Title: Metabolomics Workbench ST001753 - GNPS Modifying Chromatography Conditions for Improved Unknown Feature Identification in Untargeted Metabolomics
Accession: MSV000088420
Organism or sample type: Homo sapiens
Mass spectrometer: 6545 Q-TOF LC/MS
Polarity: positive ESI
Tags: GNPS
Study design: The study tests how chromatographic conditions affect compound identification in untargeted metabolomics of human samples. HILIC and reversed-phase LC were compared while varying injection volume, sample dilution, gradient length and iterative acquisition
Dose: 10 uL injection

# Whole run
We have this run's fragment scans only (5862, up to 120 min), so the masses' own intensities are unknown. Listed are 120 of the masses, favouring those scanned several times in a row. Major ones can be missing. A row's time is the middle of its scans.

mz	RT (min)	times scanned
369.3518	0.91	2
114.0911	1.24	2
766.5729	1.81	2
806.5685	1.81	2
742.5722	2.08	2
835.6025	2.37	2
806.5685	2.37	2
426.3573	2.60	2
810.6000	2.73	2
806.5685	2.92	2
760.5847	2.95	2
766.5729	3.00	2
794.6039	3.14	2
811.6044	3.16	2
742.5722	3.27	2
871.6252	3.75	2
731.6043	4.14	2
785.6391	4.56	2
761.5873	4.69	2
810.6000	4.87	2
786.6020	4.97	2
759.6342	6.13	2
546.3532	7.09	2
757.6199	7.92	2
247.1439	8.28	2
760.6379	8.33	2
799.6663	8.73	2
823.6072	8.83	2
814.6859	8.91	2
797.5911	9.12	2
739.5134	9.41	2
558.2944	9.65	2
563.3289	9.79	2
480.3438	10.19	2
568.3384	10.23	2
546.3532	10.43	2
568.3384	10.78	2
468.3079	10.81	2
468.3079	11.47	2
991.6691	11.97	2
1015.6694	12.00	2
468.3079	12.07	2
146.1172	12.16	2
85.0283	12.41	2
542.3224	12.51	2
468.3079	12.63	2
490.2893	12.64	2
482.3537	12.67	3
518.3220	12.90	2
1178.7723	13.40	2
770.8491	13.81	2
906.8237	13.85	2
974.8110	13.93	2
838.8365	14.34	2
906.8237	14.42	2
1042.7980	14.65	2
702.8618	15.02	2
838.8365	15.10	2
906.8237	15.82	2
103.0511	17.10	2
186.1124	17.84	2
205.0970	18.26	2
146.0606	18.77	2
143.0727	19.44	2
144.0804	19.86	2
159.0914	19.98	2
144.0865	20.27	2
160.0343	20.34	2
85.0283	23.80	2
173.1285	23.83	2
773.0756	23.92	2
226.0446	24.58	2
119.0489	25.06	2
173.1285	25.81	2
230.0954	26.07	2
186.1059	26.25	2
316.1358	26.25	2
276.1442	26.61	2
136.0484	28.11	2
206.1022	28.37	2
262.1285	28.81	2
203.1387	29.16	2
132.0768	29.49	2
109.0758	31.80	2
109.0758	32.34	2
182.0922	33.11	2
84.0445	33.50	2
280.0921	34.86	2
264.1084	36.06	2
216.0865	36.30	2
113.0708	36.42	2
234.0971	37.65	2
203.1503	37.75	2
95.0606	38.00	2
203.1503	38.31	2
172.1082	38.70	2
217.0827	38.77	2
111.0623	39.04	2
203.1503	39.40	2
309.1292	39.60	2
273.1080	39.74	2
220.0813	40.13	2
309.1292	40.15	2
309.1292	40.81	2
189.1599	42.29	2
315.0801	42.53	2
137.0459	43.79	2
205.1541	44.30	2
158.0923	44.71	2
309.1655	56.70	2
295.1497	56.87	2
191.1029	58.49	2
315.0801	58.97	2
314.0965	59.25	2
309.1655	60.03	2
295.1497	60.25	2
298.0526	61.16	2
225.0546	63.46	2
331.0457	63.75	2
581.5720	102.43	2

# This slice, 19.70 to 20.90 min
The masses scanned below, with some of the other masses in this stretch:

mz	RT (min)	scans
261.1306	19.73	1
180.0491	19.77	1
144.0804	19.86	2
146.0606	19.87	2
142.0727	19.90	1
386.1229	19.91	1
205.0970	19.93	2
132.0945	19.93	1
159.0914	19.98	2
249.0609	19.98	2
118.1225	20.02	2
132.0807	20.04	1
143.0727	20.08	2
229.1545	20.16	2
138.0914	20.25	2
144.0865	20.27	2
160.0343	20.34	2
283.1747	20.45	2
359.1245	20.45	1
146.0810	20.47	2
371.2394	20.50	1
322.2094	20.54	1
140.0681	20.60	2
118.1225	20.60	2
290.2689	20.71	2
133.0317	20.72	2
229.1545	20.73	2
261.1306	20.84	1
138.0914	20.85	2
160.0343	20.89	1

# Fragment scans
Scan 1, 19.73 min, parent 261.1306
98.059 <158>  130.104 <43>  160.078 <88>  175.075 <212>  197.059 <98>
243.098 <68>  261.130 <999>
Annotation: The ion is C10H22NaO6+. This ion alone may not settle the call.

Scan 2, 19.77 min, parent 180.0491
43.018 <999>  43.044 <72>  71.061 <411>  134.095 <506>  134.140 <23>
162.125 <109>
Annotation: By mass alone: 43.018 C2H3O+. No confident formula. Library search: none.

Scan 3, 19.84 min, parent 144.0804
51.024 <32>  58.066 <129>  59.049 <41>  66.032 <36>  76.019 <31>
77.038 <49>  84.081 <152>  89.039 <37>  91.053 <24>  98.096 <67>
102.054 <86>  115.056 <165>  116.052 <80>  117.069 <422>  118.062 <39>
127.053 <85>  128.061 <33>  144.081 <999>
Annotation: The ion is C10H10N+. This scan alone may not settle the call.

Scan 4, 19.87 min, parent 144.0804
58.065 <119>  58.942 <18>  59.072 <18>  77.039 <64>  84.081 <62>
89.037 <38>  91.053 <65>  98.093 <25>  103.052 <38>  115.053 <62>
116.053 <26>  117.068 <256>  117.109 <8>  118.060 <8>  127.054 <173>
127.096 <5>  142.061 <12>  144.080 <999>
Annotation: The ion is C10H10N+. This scan alone may not settle the call.

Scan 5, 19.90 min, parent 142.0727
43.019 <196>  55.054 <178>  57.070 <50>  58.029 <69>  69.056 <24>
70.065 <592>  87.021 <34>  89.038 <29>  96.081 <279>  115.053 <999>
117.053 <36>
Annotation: By mass alone: 96.081 C6H10N+, 70.065 C4H8N+. Possible markers: 70.065 (proline immonium). No confident formula. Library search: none.

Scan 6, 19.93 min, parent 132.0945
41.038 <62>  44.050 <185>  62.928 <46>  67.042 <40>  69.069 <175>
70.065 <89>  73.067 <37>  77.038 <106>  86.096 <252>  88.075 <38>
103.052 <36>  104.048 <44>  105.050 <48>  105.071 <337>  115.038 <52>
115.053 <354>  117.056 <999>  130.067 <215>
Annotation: No confident formula. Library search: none.

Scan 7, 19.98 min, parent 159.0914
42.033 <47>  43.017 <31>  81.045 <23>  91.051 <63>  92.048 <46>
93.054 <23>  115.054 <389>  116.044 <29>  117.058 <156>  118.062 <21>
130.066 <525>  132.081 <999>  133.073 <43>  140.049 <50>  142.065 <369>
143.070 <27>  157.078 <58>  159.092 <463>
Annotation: The ion is C10H11N2+.
Fragment ions: 42.033: C2H4N+ | 115.054: C9H7+ (CH4N2 lost) | 117.058: C8H7N+• | 130.066: C9H8N+ (CH3N lost) | 132.081: C9H10N+ (HCN lost) | 142.065: C10H8N+ (NH3 lost) | 159.092: C10H11N2+ precursor

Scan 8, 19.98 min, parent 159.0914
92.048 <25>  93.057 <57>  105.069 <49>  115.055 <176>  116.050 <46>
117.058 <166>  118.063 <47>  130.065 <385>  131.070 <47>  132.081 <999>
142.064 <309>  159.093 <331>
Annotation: Ion C10H11N2+, likely [M+H]+ of C10H10N2; structure open.
Fragment ions: 105.069: C8H9+ (C2H2N2 lost) | 115.055: C9H7+ (CH4N2 lost) | 116.050: C8H6N+ (C2H5N lost) | 117.058: C8H7N+• | 130.065: C9H8N+ (CH3N lost) | 132.081: C9H10N+ (HCN lost) | 142.064: C10H8N+ (NH3 lost) | 159.093: C10H11N2+ precursor
Possible structures for C10H10N2 [M+H]+ (probability): 1,2,3,4-tetrahydropyrrolo[2,3-b]indole, c1ccc2c3c([nH]c2c1)NCC3 (0.15) | other (0.85)

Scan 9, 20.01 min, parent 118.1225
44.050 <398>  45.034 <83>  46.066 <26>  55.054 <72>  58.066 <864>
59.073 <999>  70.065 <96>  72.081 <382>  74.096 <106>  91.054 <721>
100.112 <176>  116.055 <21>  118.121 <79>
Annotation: Likely N,N-Diethylethanolamine, CCN(CC)CCO (C6H15NO, [M+H]+).
Fragment ions: 44.050: C2H6N+ (C4H10O lost) | 45.034: C2H5O+ (C4H11N lost) | 55.054: C4H7+ | 58.066: C3H8N+ (C3H8O lost) | 70.065: C4H8N+ | 72.081: C4H10N+ (C2H6O lost) | 74.096: C4H12N+ (C2H4O lost) | 100.112: C6H14N+ (H2O lost)
Possible structures for C6H15NO [M+H]+ (probability): N,N-Diethylethanolamine, CCN(CC)CCO (0.78) | other (0.22)

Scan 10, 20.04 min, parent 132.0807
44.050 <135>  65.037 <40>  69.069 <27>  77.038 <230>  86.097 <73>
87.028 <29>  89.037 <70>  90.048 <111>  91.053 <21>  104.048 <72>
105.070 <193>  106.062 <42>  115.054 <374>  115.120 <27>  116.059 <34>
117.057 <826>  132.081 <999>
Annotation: The ion is C9H10N+.
Fragment ions: 44.050: C2H6N+ (C7H4 lost) | 77.038: C6H5+ (C3H5N lost) | 105.070: C8H9+ (HCN lost) | 115.054: C9H7+ (NH3 lost) | 117.057: C8H7N+• | 132.081: C9H10N+ precursor

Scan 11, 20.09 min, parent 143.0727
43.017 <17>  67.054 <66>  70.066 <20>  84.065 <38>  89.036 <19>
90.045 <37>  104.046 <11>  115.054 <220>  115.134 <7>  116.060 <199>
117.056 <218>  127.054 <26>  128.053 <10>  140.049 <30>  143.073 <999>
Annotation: By mass alone: 127.054 C10H7+, 115.054 C9H7+. No confident formula. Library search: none.

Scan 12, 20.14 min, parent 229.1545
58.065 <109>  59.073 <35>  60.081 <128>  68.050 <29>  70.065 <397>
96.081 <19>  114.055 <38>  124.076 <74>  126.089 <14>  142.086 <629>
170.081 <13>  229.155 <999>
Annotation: Likely Tmap, CC(C(=O)N1CCCC1C(=O)[O-])[N+](C)(C)C (C11H21N2O3, [M]+). Likely class: Carboxylic acids and derivatives.
Fragment ions: 58.065: C3H8N+ | 60.081: C3H10N+ protonated trimethylamine | 68.050: C4H6N+ | 70.065: C4H8N+ pyrrolinium (proline/pyrrolidine immonium) | 114.055: C5H8NO2+ | 124.076: C7H10NO+ | 142.086: C7H12NO2+ (C4H9NO lost) | 229.155: C11H21N2O3+ precursor
Possible structures for C11H20N2O3 [M]+ (probability): Tmap, CC(C(=O)N1CCCC1C(=O)[O-])[N+](C)(C)C (0.70) | other (0.30)

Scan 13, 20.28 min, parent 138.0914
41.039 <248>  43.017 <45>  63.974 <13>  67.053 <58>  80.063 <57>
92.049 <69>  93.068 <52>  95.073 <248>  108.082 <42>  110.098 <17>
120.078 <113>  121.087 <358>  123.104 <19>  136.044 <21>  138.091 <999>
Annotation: The ion is C8H12NO+. This scan alone may not settle the call.
Fragment ions: 41.039: C3H5+ (C5H7NO lost) | 43.017: C2H3O+ (C6H9N lost) | 92.049: C6H6N+ (C2H6O lost) | 138.091: C8H12NO+ precursor
Possible structures (probability): 2,4,6-Trimethylpyridine 1-oxide, Cc1cc(C)[n+]([O-])c(C)c1 as [M+H]+ (0.15) | 1-hydroxy-3,4,5-trimethylpyridin-1-ium, Cc1c[n+](O)cc(C)c1C as [M]+ (0.08) | 1-hydroxy-2,3,4-trimethylpyridin-1-ium, Cc1cc[n+](O)c(C)c1C as [M]+ (0.08) | 1-hydroxy-2,3,6-trimethylpyridin-1-ium, Cc1ccc(C)[n+](O)c1C as [M]+ (0.08) | 2,4,5-trimethyl-1-oxidopyridin-1-ium, Cc1cc(C)[n+]([O-])cc1C as [M+H]+ (0.04) | other (0.57)

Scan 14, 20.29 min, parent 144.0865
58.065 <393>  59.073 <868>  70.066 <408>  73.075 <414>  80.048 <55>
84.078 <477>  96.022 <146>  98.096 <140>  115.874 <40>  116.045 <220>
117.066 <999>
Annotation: By mass alone: 98.096 C6H12N+. No confident formula. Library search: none.

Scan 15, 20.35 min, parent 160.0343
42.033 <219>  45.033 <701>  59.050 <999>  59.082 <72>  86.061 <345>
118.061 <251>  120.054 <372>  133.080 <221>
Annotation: By mass alone: 42.033 C2H4N+. No confident formula. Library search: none.

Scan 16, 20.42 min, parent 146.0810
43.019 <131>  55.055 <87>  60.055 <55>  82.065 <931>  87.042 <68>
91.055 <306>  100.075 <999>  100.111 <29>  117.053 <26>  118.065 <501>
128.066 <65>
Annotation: Ion C6H12NO3+, likely [M+H]+ of C6H11NO3; structure open. This scan alone may not settle the call.
Fragment ions: 43.019: C2H3O+ | 55.055: C4H7+ (C2H5NO3 lost) | 82.065: C5H8N+ (CH2O2 + H2O lost) | 100.075: C5H10NO+ (CH2O2 lost)

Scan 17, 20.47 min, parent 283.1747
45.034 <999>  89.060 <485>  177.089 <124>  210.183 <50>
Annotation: [M+H]+ of C12H26O7; best candidate, uncertain: Hexaethylene glycol, OCCOCCOCCOCCOCCOCCO.
Fragment ions: 45.034: C2H5O+ | 89.060: C4H9O2+
Possible structures for C12H26O7 [M+H]+ (probability): Hexaethylene glycol, OCCOCCOCCOCCOCCOCCO (0.69) | other (0.31)

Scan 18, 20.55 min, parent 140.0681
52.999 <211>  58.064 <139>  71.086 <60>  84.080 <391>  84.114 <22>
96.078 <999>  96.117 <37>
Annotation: Ion C5H11NNaO2+, likely [M+Na]+ of C5H11NO2; structure open.
Fragment ions: 52.999: CH2NaO+ (C4H9NO lost) | 58.064: C3H8N+ (C2H3NaO2 lost) | 71.086: C5H11+ (NNaO2 lost) | 96.078: C4H11NNa+ (CO2 lost)

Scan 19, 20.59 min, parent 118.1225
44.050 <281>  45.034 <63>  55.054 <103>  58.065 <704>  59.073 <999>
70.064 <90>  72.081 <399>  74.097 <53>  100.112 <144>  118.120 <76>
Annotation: Likely N,N-Diethylethanolamine, CCN(CC)CCO (C6H15NO, [M+H]+). Likely class: Organonitrogen compounds.
Fragment ions: 44.050: C2H6N+ (C4H10O lost) | 45.034: C2H5O+ (C4H11N lost) | 55.054: C4H7+ | 58.065: C3H8N+ (C3H8O lost) | 70.064: C4H8N+ | 72.081: C4H10N+ (C2H6O lost) | 74.097: C4H12N+ (C2H4O lost) | 100.112: C6H14N+ (H2O lost)
Possible structures for C6H15NO [M+H]+ (probability): N,N-Diethylethanolamine, CCN(CC)CCO (0.80) | other (0.20)

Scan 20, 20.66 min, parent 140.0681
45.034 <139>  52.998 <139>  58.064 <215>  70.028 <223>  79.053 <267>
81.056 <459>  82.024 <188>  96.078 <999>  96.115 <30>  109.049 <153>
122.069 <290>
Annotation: Ion C5H11NNaO2+, likely [M+Na]+ of C5H11NO2; structure open. This scan alone may not settle the call.
Fragment ions: 45.034: C2H5O+ (C3H6NNaO lost) | 70.028: C3H4NO+ | 96.078: C4H11NNa+ (CO2 lost)

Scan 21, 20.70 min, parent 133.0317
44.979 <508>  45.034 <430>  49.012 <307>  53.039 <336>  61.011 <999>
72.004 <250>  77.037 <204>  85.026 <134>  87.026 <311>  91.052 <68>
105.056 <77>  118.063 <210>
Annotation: Tentative composition C5H9O2S+.
Fragment ions: 44.979: CHS+ (C4H8O2 lost) | 45.034: C2H5O+ (C3H4OS lost) | 53.039: C4H5+ (CH4O2S lost) | 61.011: C2H5S+ (C3H4O2 lost) | 87.026: C4H7S+ (CH2O2 lost)
Possible structures for C5H8O2S [M+H]+ (probability): 2,4-dimethyl-1,3-oxathiolan-5-one, CC1OC(=O)C(C)S1 (0.12) | THTC, O=C(O)C1CCCS1 (0.04) | other (0.84)

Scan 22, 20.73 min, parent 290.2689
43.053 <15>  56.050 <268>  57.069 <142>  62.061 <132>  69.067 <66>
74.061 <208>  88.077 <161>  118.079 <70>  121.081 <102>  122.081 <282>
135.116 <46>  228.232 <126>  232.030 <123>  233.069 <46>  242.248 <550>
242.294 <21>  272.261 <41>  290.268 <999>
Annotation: Tentatively N,N-bis(2-hydroxyethyl)dodecan-1-amine oxide, CCCCCCCCCCCC[N+]([O-])(CCO)CCO or a related isomer (C16H35NO3, [M+H]+). This scan alone may not settle the call.
Fragment ions: 56.050: C3H6N+ | 57.069: C4H9+ | 62.061: C2H8NO+ | 122.081: C4H12NO3+ | 135.116: C10H15+ | 228.232: C14H30NO+ (C2H6O2 lost) | 242.248: C15H32NO+ (CH4O2 lost) | 290.268: C16H36NO3+ precursor

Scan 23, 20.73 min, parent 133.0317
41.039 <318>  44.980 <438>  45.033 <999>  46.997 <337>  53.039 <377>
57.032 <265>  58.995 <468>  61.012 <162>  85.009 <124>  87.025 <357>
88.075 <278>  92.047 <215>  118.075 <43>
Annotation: Ion C5H9O2S+, likely [M+H]+ of C5H8O2S; structure open.
Fragment ions: 41.039: C3H5+ (C2H4O2S lost) | 44.980: CHS+ (C4H8O2 lost) | 45.033: C2H5O+ (C3H4OS lost) | 53.039: C4H5+ (CH4O2S lost) | 58.995: C2H3S+ (C3H6O2 lost)
Possible structures for C5H8O2S [M+H]+ (probability): 5-methyl-4-sulfanyloxolan-2-one, CC1OC(=O)CC1S (0.10) | THTC, O=C(O)C1CCCS1 (0.05) | 4-sulfanylidenepentanoic acid, CC(=S)CCC(=O)O (0.04) | other (0.81)

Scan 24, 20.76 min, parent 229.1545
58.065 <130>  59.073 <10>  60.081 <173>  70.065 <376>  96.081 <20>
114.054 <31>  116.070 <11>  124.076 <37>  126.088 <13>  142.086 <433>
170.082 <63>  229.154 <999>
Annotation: Likely Tmap, CC(C(=O)N1CCCC1C(=O)[O-])[N+](C)(C)C (C11H21N2O3, [M]+). Likely class: Carboxylic acids and derivatives.
Fragment ions: 58.065: C3H8N+ | 60.081: C3H10N+ protonated trimethylamine | 70.065: C4H8N+ pyrrolinium (proline/pyrrolidine immonium) | 96.081: C6H10N+ | 114.054: C5H8NO2+ | 124.076: C7H10NO+ | 142.086: C7H12NO2+ (C4H9NO lost) | 229.154: C11H21N2O3+ precursor
Possible structures for C11H20N2O3 [M]+ (probability): Tmap, CC(C(=O)N1CCCC1C(=O)[O-])[N+](C)(C)C (0.70) | other (0.30)

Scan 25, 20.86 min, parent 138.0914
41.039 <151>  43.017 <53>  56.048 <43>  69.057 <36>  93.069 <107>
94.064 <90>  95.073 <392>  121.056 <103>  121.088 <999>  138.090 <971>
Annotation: Ion C8H12NO+, likely [M+H]+ of C8H11NO; structure open.
Fragment ions: 41.039: C3H5+ (C5H7NO lost) | 43.017: C2H3O+ (C6H9N lost) | 93.069: C7H9+ (CH3NO lost) | 94.064: C6H8N+ (C2H4O lost) | 121.088: C8H11N+• | 138.090: C8H12NO+ precursor
Possible structures (probability): 2,4,6-Trimethylpyridine 1-oxide, Cc1cc(C)[n+]([O-])c(C)c1 as [M+H]+ (0.25) | 1-hydroxy-2,4,5-trimethylpyridin-1-ium, Cc1cc(C)[n+](O)cc1C as [M]+ (0.13) | 1-hydroxy-2,3,6-trimethylpyridin-1-ium, Cc1ccc(C)[n+](O)c1C as [M]+ (0.09) | 1-hydroxy-2,3,4-trimethylpyridin-1-ium, Cc1cc[n+](O)c(C)c1C as [M]+ (0.07) | 2,3,5-trimethyl-1-oxidopyridin-1-ium, Cc1cc(C)c(C)[n+]([O-])c1 as [M+H]+ (0.04) | other (0.42)

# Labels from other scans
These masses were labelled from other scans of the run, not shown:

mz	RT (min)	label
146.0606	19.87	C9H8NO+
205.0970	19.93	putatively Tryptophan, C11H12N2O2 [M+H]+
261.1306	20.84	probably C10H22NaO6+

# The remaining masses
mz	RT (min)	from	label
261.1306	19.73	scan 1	probably C10H22NaO6+
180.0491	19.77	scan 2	not assigned
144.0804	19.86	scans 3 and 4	probably C10H10N+
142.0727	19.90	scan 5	not assigned
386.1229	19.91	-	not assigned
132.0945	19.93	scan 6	not assigned
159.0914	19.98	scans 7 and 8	probably C10H10N2 [M+H]+
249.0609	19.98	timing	probably [M+2Na-H]+ of the molecule that gives 205.0970 (putatively Tryptophan)
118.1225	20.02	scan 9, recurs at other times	likely N,N-Diethylethanolamine, C6H15NO [M+H]+, usually a lab contaminant (perhaps background, or a peak's tail)
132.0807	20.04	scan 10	C9H10N+
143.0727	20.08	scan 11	not assigned
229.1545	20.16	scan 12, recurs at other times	likely Tmap, C11H21N2O3 [M]+ (perhaps background, or a peak's tail)
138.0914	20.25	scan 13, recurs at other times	probably C8H12NO+ (perhaps background, or a peak's tail)
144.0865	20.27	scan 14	not assigned
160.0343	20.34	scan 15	not assigned
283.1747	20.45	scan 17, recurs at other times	tentatively Hexaethylene glycol, C12H26O7 [M+H]+, usually a lab contaminant (perhaps background, or a peak's tail)
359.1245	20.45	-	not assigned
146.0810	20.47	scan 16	probably C6H11NO3 [M+H]+
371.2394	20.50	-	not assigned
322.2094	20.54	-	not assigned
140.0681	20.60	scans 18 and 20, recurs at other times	probably C5H11NO2 [M+Na]+ (perhaps background, or a peak's tail)
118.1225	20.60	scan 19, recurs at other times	likely N,N-Diethylethanolamine, C6H15NO [M+H]+, usually a lab contaminant (perhaps background, or a peak's tail)
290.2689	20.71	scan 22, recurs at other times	tentatively N,N-bis(2-hydroxyethyl)dodecan-1-amine oxide or an isomer, C16H35NO3 [M+H]+, usually a lab contaminant (perhaps background, or a peak's tail)
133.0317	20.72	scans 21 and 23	probably C5H8O2S [M+H]+
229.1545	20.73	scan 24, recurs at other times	likely Tmap, C11H21N2O3 [M]+ (perhaps background, or a peak's tail)
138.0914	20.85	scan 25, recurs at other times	probably C8H11NO [M+H]+ (perhaps background, or a peak's tail)
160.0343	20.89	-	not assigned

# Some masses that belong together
- At 19.93 min, 2 masses probably come from one molecule, putatively Tryptophan (C11H12N2O2): 205.0970 [M+H]+ and 249.0609 [M+2Na-H]+.